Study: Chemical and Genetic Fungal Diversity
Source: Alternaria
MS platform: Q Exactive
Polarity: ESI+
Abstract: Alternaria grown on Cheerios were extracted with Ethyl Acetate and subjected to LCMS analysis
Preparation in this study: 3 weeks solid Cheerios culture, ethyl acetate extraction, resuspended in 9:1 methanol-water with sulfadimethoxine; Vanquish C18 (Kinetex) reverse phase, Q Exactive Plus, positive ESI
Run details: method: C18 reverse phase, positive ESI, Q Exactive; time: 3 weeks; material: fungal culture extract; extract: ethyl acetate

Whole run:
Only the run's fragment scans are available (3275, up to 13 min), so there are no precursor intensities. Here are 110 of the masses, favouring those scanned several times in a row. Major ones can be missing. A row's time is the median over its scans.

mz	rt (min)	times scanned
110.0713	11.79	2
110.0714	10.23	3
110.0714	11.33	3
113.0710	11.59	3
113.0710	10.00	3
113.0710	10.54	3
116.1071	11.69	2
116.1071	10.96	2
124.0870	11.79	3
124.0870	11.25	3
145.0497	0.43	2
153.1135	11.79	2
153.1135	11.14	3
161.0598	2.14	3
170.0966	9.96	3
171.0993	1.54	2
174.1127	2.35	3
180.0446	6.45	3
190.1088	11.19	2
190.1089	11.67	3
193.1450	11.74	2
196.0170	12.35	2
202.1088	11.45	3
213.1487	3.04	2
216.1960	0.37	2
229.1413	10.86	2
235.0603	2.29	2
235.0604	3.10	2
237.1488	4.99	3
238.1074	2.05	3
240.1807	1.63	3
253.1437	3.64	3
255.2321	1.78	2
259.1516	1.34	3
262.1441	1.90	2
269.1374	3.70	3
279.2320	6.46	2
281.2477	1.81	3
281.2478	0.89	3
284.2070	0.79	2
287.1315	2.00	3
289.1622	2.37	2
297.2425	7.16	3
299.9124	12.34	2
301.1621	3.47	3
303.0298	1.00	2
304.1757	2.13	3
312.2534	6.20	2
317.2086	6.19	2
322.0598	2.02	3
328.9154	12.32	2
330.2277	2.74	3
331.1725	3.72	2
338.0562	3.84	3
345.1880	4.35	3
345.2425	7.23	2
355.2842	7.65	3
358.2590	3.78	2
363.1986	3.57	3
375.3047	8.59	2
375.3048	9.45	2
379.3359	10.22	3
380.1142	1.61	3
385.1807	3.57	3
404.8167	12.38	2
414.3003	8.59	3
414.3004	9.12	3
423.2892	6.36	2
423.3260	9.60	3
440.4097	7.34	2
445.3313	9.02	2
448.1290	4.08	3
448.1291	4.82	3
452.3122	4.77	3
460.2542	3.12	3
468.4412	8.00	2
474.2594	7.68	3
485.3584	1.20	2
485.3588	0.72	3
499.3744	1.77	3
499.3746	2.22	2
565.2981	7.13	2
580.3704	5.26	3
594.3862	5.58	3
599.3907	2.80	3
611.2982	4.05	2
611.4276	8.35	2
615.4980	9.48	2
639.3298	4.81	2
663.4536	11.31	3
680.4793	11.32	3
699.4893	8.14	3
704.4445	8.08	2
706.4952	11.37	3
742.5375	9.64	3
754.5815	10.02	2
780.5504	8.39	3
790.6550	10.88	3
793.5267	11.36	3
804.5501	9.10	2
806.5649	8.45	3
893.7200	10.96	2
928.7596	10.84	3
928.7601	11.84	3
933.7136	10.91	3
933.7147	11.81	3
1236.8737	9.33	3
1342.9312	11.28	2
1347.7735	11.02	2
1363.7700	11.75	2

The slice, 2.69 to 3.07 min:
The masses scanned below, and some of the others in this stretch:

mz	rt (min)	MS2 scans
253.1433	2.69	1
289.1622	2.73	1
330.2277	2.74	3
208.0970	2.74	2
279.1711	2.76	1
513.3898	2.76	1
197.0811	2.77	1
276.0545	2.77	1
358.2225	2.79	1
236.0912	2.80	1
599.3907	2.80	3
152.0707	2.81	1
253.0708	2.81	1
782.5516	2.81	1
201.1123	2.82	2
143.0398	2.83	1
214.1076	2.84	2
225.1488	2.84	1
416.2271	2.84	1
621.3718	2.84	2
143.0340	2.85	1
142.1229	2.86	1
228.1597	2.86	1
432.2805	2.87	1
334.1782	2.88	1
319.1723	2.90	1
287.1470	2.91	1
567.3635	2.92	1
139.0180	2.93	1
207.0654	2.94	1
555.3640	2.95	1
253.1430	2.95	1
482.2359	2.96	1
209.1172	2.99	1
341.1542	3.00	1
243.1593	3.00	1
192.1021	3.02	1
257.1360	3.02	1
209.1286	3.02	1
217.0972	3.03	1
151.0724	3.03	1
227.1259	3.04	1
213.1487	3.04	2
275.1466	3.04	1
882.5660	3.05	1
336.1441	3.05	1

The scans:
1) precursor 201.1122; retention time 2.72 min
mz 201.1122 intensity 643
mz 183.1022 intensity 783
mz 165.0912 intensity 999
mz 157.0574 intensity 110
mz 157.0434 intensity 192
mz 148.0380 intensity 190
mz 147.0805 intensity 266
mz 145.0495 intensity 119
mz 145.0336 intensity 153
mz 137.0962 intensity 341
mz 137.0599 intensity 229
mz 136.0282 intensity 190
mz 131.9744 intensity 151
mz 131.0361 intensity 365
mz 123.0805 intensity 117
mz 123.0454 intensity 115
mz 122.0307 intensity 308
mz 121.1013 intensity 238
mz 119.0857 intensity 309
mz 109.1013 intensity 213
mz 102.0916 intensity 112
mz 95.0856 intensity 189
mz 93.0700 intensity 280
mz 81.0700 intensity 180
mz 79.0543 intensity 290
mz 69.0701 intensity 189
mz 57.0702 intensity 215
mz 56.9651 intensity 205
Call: Composition C10H17O4+; not identified further. Estimated probability 1.00.
Assigned peaks: 57.0702: C4H9+ | 69.0701: C5H9+ | 79.0543: C6H7+ | 81.0700: C6H9+ | 93.0700: C7H9+ | 95.0856: C7H11+ | 109.1013: C8H13+ (loss of C2H4O4) | 119.0857: C9H11+ | 121.1013: C9H13+ (loss of CH4O4) | 123.0805: C8H11O+ (loss of C2H6O3) | 137.0599: C8H9O2+ | 137.0962: C9H13O+ (loss of CH2O2 + H2O) | 145.0495: C6H9O4+ (loss of C4H8) | 147.0805: C10H11O+ (loss of 3 H2O) | 165.0912: C10H13O2+ (loss of 2 H2O) | 183.1022: C10H15O3+ (loss of H2O) | 201.1122: C10H17O4+ (precursor)

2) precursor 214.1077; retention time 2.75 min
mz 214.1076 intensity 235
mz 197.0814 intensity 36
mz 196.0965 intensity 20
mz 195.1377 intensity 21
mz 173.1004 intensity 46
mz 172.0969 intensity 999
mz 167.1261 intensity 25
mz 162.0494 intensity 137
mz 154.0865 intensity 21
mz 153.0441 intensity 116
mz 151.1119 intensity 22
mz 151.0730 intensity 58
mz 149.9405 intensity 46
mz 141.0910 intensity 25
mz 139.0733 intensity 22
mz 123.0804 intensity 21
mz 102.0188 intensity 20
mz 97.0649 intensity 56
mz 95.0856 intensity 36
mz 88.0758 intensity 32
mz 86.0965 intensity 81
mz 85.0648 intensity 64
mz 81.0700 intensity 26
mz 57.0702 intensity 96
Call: Composition C10H16NO4+; not identified further. Estimated probability 1.00.
Assigned peaks: 57.0702: C4H9+ | 85.0648: C5H9O+ | 86.0965: C5H12N+ | 97.0649: C6H9O+ | 172.0969: C8H14NO3+ (loss of C2H2O) | 214.1076: C10H16NO4+ (precursor)

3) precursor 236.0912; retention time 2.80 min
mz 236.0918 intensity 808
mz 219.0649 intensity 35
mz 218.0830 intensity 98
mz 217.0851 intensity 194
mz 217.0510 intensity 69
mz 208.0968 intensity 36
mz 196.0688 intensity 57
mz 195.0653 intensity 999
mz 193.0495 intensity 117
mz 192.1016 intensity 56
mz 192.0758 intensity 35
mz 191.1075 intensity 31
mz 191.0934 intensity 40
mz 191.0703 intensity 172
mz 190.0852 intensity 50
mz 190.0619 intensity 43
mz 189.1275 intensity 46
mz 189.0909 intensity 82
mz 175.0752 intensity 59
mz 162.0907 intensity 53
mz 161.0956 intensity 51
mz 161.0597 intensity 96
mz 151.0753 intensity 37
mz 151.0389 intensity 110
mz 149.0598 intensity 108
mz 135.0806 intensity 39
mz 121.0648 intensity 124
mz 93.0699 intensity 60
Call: Tentative composition C12H14NO4+. Estimated probability 0.63.
Assigned peaks: 93.0699: C7H9+ | 121.0648: C8H9O+ | 149.0598: C9H9O2+ (loss of C3H5NO2) | 151.0389: C8H7O3+ (loss of C4H7NO) | 161.0597: C10H9O2+ (loss of C2H5NO2) | 161.0956: C11H13O+ (loss of CHNO3) | 162.0907: C10H12NO+ (loss of C2H2O3) | 175.0752: C11H11O2+ (loss of CH3NO2) | 191.0703: C11H11O3+ (loss of CH3NO) | 192.1016: C11H14NO2+ (loss of CO2) | 193.0495: C10H9O4+ (loss of C2H5N) | 195.0653: C10H11O4+ (loss of C2H3N) | 236.0918: C12H14NO4+ (precursor)

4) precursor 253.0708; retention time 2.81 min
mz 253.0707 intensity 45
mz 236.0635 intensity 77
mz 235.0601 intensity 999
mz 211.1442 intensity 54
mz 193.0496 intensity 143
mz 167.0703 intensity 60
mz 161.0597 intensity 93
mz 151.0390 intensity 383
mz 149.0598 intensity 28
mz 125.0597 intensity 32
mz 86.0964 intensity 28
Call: C12H13O6+; most likely C12H12O6 as [M+H]+. No structure assigned. Estimated probability 0.99.
Chance of each structure for C12H12O6 [M+H]+: Cc1cc(O)cc2c1C(=O)CC(O)(CC(=O)O)O2 (in silico) (10%) | 5-(2,4-dihydroxy-6-methylphenyl)-3,5-dioxopentanoic acid, Cc1cc(O)cc(O)c1C(=O)CC(=O)CC(=O)O (6%) | CC1(O)CC(=O)c2c(CC(=O)O)cc(O)cc2O1 (in silico) (6%) | something else (78%)
Assigned peaks: 151.0390: C8H7O3+ | 161.0597: C10H9O2+ (loss of C2H4O4) | 167.0703: C9H11O3+ (loss of C3H2O3) | 193.0496: C10H9O4+ (loss of C2H4O2) | 235.0601: C12H11O5+ (loss of H2O) | 253.0707: C12H13O6+ (precursor)

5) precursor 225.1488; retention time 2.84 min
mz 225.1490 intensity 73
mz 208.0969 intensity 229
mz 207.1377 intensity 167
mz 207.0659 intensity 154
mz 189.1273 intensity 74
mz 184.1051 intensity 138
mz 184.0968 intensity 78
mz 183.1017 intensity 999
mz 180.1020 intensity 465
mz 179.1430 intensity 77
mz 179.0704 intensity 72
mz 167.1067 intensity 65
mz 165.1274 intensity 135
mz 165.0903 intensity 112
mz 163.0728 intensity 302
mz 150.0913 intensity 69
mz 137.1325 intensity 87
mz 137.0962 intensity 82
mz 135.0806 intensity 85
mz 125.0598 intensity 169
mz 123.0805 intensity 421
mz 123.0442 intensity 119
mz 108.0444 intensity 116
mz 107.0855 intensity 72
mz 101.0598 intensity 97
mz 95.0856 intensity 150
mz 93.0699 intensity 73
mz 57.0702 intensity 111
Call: C13H21O3+; most likely C13H20O3 as [M+H]+. No structure assigned. Estimated probability 0.94.
Assigned peaks: 57.0702: C4H9+ | 93.0699: C7H9+ | 95.0856: C7H11+ | 101.0598: C5H9O2+ | 107.0855: C8H11+ | 123.0442: C7H7O2+ | 123.0805: C8H11O+ | 125.0598: C7H9O2+ | 135.0806: C9H11O+ (loss of C4H10O2) | 137.0962: C9H13O+ (loss of C4H8O2) | 137.1325: C10H17+ (loss of C3H4O3) | 165.0903: C10H13O2+ (loss of C3H8O) | 165.1274: C11H17O+ (loss of C2H4O2) | 167.1067: C10H15O2+ (loss of C3H6O) | 179.1430: C12H19O+ (loss of CH2O2) | 183.1017: C10H15O3+ (loss of C3H6) | 189.1273: C13H17O+ (loss of 2 H2O) | 207.1377: C13H19O2+ (loss of H2O) | 225.1490: C13H21O3+ (precursor)

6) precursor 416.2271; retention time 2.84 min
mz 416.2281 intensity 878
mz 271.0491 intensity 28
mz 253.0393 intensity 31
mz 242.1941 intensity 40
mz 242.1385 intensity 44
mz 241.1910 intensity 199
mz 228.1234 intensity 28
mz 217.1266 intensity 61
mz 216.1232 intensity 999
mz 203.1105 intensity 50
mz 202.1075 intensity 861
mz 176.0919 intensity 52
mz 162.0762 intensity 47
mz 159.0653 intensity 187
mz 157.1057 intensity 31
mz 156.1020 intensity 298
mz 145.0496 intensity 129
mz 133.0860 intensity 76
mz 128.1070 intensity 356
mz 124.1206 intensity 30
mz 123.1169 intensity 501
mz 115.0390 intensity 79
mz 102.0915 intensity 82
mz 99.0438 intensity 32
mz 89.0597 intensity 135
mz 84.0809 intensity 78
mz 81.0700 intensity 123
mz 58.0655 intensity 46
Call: C20H34NO8+; most likely C20H33NO8 as [M+H]+. No structure assigned. Estimated probability 0.93.
Assigned peaks: 58.0655: C3H8N+ | 81.0700: C6H9+ | 84.0809: C5H10N+ | 89.0597: C4H9O2+ | 102.0915: C5H12NO+ | 115.0390: C5H7O3+ | 123.1169: C9H15+ | 128.1070: C7H14NO+ | 133.0860: C6H13O3+ | 145.0496: C6H9O4+ | 156.1020: C8H14NO2+ | 159.0653: C7H11O4+ | 162.0762: C6H12NO4+ | 176.0919: C7H14NO4+ | 202.1075: C9H16NO4+ | 216.1232: C10H18NO4+ | 242.1385: C12H20NO4+ | 416.2281: C20H34NO8+ (precursor)

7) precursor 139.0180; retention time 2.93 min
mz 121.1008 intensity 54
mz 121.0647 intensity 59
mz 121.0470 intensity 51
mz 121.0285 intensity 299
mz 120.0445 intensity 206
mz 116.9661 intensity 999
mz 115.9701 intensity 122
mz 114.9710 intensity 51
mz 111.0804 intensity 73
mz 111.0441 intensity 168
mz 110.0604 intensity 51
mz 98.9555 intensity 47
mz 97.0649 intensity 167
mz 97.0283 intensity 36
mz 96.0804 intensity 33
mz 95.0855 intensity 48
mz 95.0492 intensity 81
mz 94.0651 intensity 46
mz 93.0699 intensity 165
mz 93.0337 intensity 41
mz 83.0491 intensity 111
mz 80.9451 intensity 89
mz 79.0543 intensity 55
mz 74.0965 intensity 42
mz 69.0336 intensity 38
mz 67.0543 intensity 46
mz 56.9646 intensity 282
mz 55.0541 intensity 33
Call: No confident formula. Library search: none.

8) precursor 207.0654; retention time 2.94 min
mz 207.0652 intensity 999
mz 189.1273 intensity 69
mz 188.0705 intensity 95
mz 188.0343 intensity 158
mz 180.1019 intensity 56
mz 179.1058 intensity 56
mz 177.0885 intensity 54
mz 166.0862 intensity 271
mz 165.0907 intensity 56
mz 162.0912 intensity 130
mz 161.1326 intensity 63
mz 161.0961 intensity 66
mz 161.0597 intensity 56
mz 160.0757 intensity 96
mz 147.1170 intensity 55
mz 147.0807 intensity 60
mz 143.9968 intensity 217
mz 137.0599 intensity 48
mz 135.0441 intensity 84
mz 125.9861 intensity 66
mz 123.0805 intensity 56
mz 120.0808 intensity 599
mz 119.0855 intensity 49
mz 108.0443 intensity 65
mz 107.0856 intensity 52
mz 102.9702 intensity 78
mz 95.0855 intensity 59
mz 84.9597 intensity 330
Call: Reads as calcium adduct ion (CaC5H15N2O4+). Estimated probability 0.61.

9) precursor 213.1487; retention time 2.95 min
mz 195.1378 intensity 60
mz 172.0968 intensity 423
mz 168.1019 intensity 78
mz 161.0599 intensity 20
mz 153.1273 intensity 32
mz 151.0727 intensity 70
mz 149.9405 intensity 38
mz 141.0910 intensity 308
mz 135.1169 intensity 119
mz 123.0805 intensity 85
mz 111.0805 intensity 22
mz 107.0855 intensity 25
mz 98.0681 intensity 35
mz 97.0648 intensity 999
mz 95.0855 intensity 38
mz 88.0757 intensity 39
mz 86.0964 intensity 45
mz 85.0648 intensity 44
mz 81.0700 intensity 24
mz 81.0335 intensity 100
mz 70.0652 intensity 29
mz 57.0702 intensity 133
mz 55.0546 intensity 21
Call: C12H21O3+; most likely C12H20O3 as [M+H]+. No structure assigned. Estimated probability 0.83.
Assigned peaks: 57.0702: C4H9+ | 81.0335: C5H5O+ | 85.0648: C5H9O+ | 97.0648: C6H9O+ | 123.0805: C8H11O+ (loss of C4H10O2) | 135.1169: C10H15+ (loss of C2H6O3) | 141.0910: C8H13O2+ (loss of C4H8O) | 195.1378: C12H19O2+ (loss of H2O)

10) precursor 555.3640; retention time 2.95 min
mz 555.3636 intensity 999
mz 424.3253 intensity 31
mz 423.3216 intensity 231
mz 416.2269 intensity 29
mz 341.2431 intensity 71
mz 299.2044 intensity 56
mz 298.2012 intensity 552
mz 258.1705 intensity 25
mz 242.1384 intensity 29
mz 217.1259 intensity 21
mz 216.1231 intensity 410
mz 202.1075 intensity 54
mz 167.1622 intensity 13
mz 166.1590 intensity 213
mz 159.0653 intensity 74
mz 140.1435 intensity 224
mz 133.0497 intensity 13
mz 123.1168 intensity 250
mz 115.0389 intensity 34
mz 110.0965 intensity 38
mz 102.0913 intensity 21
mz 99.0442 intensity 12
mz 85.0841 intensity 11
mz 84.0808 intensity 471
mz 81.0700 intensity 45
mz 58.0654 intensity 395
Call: C29H51N2O8+; most likely C29H50N2O8 as [M+H]+. No structure assigned. Estimated probability 0.90.
Assigned peaks: 58.0654: C3H8N+ | 81.0700: C6H9+ | 84.0808: C5H10N+ | 110.0965: C7H12N+ | 115.0389: C5H7O3+ | 123.1168: C9H15+ | 140.1435: C9H18N+ | 159.0653: C7H11O4+ | 166.1590: C11H20N+ | 202.1075: C9H16NO4+ | 216.1231: C10H18NO4+ | 242.1384: C12H20NO4+ | 258.1705: C13H24NO4+ | 298.2012: C16H28NO4+ | 341.2431: C18H33N2O4+ | 416.2269: C20H34NO8+ | 423.3216: C24H43N2O4+ | 555.3636: C29H51N2O8+ (precursor)

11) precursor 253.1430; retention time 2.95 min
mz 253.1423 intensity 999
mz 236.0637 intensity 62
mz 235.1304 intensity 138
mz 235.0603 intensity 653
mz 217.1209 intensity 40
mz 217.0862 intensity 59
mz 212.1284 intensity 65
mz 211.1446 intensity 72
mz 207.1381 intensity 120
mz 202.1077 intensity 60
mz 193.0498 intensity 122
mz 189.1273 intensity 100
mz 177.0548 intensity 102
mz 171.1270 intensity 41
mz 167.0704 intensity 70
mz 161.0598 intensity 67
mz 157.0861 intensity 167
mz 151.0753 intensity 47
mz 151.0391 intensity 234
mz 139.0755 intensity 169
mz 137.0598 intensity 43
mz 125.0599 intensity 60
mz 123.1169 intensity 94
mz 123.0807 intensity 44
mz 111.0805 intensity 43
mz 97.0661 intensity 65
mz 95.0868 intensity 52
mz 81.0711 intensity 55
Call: Composition C14H21O4+; not identified further. A better scan would help confirm this.

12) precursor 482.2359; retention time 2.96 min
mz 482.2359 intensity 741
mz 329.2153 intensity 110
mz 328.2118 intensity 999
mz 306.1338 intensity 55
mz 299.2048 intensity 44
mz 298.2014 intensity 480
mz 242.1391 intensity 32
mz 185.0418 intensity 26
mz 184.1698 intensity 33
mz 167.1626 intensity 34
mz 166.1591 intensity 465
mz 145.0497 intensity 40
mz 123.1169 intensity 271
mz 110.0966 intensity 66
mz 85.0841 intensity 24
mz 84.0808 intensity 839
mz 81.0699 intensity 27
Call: C22H37NNaO9+; most likely C22H37NO9 as [M+Na]+. No structure assigned. This ion alone may not settle the call. Estimated probability 0.80.
Assigned peaks: 84.0808: C5H10N+ | 110.0966: C7H12N+ | 123.1169: C9H15+ | 145.0497: C6H9O4+ | 166.1591: C11H20N+ | 298.2014: C16H28NO4+ | 328.2118: C17H30NO5+ | 482.2359: C22H37NNaO9+ (precursor)

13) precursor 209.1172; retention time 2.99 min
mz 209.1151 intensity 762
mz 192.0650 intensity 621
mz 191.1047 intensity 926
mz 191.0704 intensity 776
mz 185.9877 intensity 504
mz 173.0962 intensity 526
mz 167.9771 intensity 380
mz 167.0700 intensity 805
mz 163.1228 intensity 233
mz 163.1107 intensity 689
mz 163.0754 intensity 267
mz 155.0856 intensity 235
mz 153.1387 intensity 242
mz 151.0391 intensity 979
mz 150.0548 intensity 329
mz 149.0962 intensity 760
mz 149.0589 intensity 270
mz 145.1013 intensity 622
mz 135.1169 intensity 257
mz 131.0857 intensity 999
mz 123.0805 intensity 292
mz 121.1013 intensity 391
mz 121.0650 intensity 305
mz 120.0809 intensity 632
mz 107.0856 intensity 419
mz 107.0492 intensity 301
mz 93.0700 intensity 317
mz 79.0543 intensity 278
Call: Mass differences fit C3H6 to 167.0700, CH2O2 to 163.1107, C2H4O2 to 149.0962, CH2O2 + H2O to 145.1013. Fragments with one fitting formula: 163.1228 C10H15N2+, 149.0962 C10H13O+, 145.1013 C11H13+, 135.1169 C10H15+, 131.0857 C10H11+, 123.0805 C8H11O+, 121.1013 C9H13+, 121.0650 C8H9O+, 107.0856 C8H11+, 107.0492 C7H7O+, 93.0700 C7H9+, 79.0543 C6H7+. No confident formula. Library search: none.

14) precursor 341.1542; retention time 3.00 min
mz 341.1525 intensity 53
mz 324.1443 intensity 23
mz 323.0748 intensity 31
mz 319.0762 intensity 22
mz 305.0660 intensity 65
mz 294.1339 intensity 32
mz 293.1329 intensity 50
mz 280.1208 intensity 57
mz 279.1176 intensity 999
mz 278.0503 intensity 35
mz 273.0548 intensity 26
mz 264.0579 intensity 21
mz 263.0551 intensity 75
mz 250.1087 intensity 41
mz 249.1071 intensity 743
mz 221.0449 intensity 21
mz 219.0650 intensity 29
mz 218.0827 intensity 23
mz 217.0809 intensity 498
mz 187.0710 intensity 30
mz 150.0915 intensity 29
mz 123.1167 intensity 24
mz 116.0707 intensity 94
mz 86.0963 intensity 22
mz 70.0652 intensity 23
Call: C11H22N6NaO5+; most likely C11H22N6O5 as [M+Na]+. No structure assigned. Estimated probability 0.75.
Chance of each structure for C11H22N6O5 [M+Na]+: COCNc1nc(N(CO)COC)nc(N(CO)COC)n1 (20%) | COCN(CO)c1nc(NCO)nc(N(COC)COC)n1 (17%) | something else (63%)
Assigned peaks: 116.0707: C5H10NO2+ | 217.0809: C6H11N5O4+• | 249.1071: C8H14N6NaO2+ (loss of C3H8O3) | 279.1176: C9H16N6NaO3+ (loss of C2H6O2) | 293.1329: C10H18N6NaO3+ (loss of CH4O2) | 341.1525: C11H22N6NaO5+ (precursor)

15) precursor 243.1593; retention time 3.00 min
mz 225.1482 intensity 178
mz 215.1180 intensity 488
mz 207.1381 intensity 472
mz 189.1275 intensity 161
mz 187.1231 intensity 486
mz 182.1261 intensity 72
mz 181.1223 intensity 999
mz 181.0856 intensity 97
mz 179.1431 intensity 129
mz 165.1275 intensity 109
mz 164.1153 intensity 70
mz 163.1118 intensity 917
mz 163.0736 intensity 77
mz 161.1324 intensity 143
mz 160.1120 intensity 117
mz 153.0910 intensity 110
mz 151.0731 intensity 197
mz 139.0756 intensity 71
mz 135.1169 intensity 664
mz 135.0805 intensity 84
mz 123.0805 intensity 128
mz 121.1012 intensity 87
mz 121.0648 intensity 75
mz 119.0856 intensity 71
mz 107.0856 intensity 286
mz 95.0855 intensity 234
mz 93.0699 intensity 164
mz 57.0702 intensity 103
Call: C13H23O4+; most likely C13H22O4 as [M+H]+. No structure assigned. Estimated probability 0.85.
Assigned peaks: 57.0702: C4H9+ | 93.0699: C7H9+ | 95.0855: C7H11+ | 107.0856: C8H11+ | 119.0856: C9H11+ | 121.0648: C8H9O+ | 121.1012: C9H13+ | 123.0805: C8H11O+ | 135.1169: C10H15+ | 139.0756: C8H11O2+ | 153.0910: C9H13O2+ (loss of C4H10O2) | 161.1324: C12H17+ | 163.1118: C11H15O+ | 165.1275: C11H17O+ (loss of C2H6O3) | 179.1431: C12H19O+ (loss of CH2O2 + H2O) | 181.0856: C10H13O3+ | 181.1223: C11H17O2+ (loss of C2H6O2) | 207.1381: C13H19O2+ (loss of 2 H2O) | 225.1482: C13H21O3+ (loss of H2O)

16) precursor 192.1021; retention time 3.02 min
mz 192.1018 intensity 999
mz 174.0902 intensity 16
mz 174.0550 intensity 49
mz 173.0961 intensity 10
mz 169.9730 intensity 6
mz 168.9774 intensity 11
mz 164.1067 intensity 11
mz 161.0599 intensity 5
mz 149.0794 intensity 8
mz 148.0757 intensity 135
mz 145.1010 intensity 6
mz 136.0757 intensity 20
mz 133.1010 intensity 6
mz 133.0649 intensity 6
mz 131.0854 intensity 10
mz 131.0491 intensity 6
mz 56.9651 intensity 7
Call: Composition C11H14NO2+; not identified further. Estimated probability 1.00.
Assigned peaks: 131.0491: C9H7O+ (loss of C2H7NO) | 131.0854: C10H11+ (loss of CH3NO2) | 133.0649: C9H9O+ (loss of C2H5NO) | 133.1010: C10H13+ (loss of CHNO2) | 136.0757: C8H10NO+ (loss of C3H4O) | 148.0757: C9H10NO+ (loss of C2H4O) | 164.1067: C10H14NO+ (loss of CO) | 192.1018: C11H14NO2+ (precursor)

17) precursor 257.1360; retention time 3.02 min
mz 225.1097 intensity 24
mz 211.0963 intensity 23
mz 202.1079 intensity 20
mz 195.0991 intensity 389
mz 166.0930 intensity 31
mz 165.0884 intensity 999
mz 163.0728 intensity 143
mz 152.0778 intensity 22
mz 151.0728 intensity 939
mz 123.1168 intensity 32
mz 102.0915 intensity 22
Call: Tentative composition C9H17N6O3+. Estimated probability 0.64.
Chance of each structure for C9H16N6O3 [M+H]+: COCNc1nc(NCC=O)nc(NCOC)n1 (11%) | N-[4,6-bis(methoxymethylamino)-1,3,5-triazin-2-yl]acetamide, COCNc1nc(NCOC)nc(NC(C)=O)n1 (5%) | something else (84%)
Assigned peaks: 163.0728: C6H7N6+ | 165.0884: C6H9N6+ (loss of C3H8O3) | 195.0991: C7H11N6O+ (loss of C2H6O2)

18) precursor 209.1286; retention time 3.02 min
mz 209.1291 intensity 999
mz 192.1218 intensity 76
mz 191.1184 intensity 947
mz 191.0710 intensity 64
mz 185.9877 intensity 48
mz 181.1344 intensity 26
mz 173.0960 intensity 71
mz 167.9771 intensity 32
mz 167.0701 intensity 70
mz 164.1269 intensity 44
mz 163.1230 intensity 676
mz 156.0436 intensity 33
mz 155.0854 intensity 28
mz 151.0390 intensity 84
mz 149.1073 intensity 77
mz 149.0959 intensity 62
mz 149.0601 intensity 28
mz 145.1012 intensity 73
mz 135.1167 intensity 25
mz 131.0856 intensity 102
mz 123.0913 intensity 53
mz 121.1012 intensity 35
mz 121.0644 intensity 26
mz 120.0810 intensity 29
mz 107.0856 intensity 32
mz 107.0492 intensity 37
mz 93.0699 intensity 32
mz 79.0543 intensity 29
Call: Composition C11H17N2O2+; not identified further. Estimated probability 0.99.
Assigned peaks: 123.0913: C7H11N2+ (loss of C4H6O2) | 131.0856: C10H11+ (loss of CH6N2O2) | 149.0959: C10H13O+ (loss of CH4N2O) | 149.1073: C9H13N2+ (loss of C2H4O2) | 163.1230: C10H15N2+ (loss of CH2O2) | 191.1184: C11H15N2O+ (loss of H2O) | 209.1291: C11H17N2O2+ (precursor)

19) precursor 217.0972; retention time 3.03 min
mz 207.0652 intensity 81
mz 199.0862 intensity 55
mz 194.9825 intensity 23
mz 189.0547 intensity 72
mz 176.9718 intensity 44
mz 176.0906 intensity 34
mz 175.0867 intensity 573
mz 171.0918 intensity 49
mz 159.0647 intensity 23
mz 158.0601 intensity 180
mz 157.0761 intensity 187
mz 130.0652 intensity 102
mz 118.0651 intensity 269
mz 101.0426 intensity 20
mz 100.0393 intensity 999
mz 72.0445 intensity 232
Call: [M+H]+ of C12H12N2O2, probably N-Acetyl-beta-oxotryptamine, CC(=O)NCC(=O)c1c[nH]c2ccccc12. Estimated probability 0.70. Class: Indoles and derivatives.
Chance of each structure for C12H12N2O2 [M+H]+: N-Acetyl-beta-oxotryptamine, CC(=O)NCC(=O)c1c[nH]c2ccccc12 (70%) | N-[(1S)-1-(1H-indol-3-yl)-2-oxoethyl]acetamide, CC(=O)NC(C=O)c1c[nH]c2ccccc12 (4%) | something else (26%)
Assigned peaks: 72.0445: C3H6NO+ | 100.0393: C4H6NO2+ from *C(=O)CNC(C)=O | 118.0651: C8H8N+ from *c1c[nH]c2ccccc12 | 130.0652: C9H8N+ indolylmethyl (quinolinium) | 157.0761: C10H9N2+ (loss of C2H4O2) | 158.0601: C10H8NO+ from *CC(=O)c1c[nH]c2ccccc12 | 171.0918: C11H11N2+ (loss of CH2O2) | 175.0867: C10H11N2O+ (loss of C2H2O) | 199.0862: C12H11N2O+ (loss of H2O)

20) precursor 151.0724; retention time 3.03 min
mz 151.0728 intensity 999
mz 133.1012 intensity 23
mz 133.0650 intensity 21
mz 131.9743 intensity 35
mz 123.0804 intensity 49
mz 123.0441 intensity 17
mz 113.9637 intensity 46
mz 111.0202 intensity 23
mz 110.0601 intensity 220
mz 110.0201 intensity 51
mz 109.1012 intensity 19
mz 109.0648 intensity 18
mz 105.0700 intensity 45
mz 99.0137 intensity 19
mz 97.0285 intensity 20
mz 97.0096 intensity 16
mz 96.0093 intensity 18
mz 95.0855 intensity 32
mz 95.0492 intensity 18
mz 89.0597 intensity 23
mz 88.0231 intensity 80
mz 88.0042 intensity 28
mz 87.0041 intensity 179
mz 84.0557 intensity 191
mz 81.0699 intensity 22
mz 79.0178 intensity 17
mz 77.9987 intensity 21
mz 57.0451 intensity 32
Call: Fragments with one fitting formula: 110.0601 C6H8NO+, 109.0648 C7H9O+, 95.0855 C7H11+, 95.0492 C6H7O+, 89.0597 C4H9O2+, 84.0557 C3H6N3+, 81.0699 C6H9+, 79.0178 C5H3O+, 57.0451 C2H5N2+. No confident formula. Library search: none.

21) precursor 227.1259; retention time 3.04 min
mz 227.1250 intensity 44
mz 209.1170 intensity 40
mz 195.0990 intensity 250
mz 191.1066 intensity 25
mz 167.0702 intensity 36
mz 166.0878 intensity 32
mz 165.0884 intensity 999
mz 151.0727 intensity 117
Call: Mass differences fit CH4O to 195.0990. Candidate ion formulas, none certain: C10H20NaO4+ 0.11. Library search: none.

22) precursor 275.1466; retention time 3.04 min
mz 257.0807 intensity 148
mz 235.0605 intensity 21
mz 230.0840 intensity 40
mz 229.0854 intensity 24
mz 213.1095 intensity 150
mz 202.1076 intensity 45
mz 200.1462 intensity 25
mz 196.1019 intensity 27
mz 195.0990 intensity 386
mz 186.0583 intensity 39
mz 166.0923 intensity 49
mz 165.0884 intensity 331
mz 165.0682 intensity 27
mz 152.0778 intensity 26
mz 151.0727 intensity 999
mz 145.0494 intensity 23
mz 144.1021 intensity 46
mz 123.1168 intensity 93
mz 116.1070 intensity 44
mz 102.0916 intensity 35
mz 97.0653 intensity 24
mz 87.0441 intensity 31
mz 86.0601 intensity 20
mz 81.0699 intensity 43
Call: Fragments with one fitting formula: 123.1168 C9H15+. Candidate ion formulas, none certain: C11H24NaO6+ 0.09. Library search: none.

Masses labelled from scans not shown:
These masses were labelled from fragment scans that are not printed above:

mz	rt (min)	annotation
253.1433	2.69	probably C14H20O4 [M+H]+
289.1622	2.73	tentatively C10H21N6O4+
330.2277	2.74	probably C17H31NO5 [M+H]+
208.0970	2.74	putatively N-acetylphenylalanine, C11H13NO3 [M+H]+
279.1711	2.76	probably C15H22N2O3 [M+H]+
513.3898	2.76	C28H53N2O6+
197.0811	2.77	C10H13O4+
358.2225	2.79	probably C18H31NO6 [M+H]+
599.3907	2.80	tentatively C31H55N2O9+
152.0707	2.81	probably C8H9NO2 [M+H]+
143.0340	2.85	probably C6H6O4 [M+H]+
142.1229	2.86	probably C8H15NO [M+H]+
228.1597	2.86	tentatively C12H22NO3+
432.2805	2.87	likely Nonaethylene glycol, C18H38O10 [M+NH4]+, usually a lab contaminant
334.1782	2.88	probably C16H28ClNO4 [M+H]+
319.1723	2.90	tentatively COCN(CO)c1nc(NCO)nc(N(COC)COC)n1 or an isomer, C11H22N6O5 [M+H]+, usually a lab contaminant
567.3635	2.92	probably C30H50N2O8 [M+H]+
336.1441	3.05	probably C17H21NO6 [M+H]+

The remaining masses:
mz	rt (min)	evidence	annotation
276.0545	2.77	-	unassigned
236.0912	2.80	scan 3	tentatively C12H14NO4+
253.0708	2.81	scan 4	probably C12H12O6 [M+H]+
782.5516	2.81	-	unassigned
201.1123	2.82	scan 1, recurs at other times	C10H17O4+ (perhaps background, or a peak's tail)
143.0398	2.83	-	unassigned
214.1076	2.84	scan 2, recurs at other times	C10H16NO4+ (perhaps background, or a peak's tail)
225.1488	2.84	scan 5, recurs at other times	probably C13H20O3 [M+H]+ (perhaps background, or a peak's tail)
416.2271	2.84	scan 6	probably C20H33NO8 [M+H]+
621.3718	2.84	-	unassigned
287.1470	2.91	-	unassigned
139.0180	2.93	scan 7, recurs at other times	unassigned (perhaps background, or a peak's tail)
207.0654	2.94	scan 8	probably a calcium adduct ion
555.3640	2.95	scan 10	probably C29H50N2O8 [M+H]+
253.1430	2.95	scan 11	probably C14H21O4+
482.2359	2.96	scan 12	probably C22H37NO9 [M+Na]+
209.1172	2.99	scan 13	unassigned
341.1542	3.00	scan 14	probably C11H22N6O5 [M+Na]+
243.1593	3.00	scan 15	probably C13H22O4 [M+H]+
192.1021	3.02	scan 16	C11H14NO2+
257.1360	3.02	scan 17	tentatively C9H17N6O3+
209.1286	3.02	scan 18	C11H17N2O2+
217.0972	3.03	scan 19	likely N-Acetyl-beta-oxotryptamine, C12H12N2O2 [M+H]+
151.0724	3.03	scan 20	unassigned
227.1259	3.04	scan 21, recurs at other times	unassigned (perhaps background, or a peak's tail)
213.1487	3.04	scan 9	probably C12H20O3 [M+H]+
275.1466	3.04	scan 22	unassigned
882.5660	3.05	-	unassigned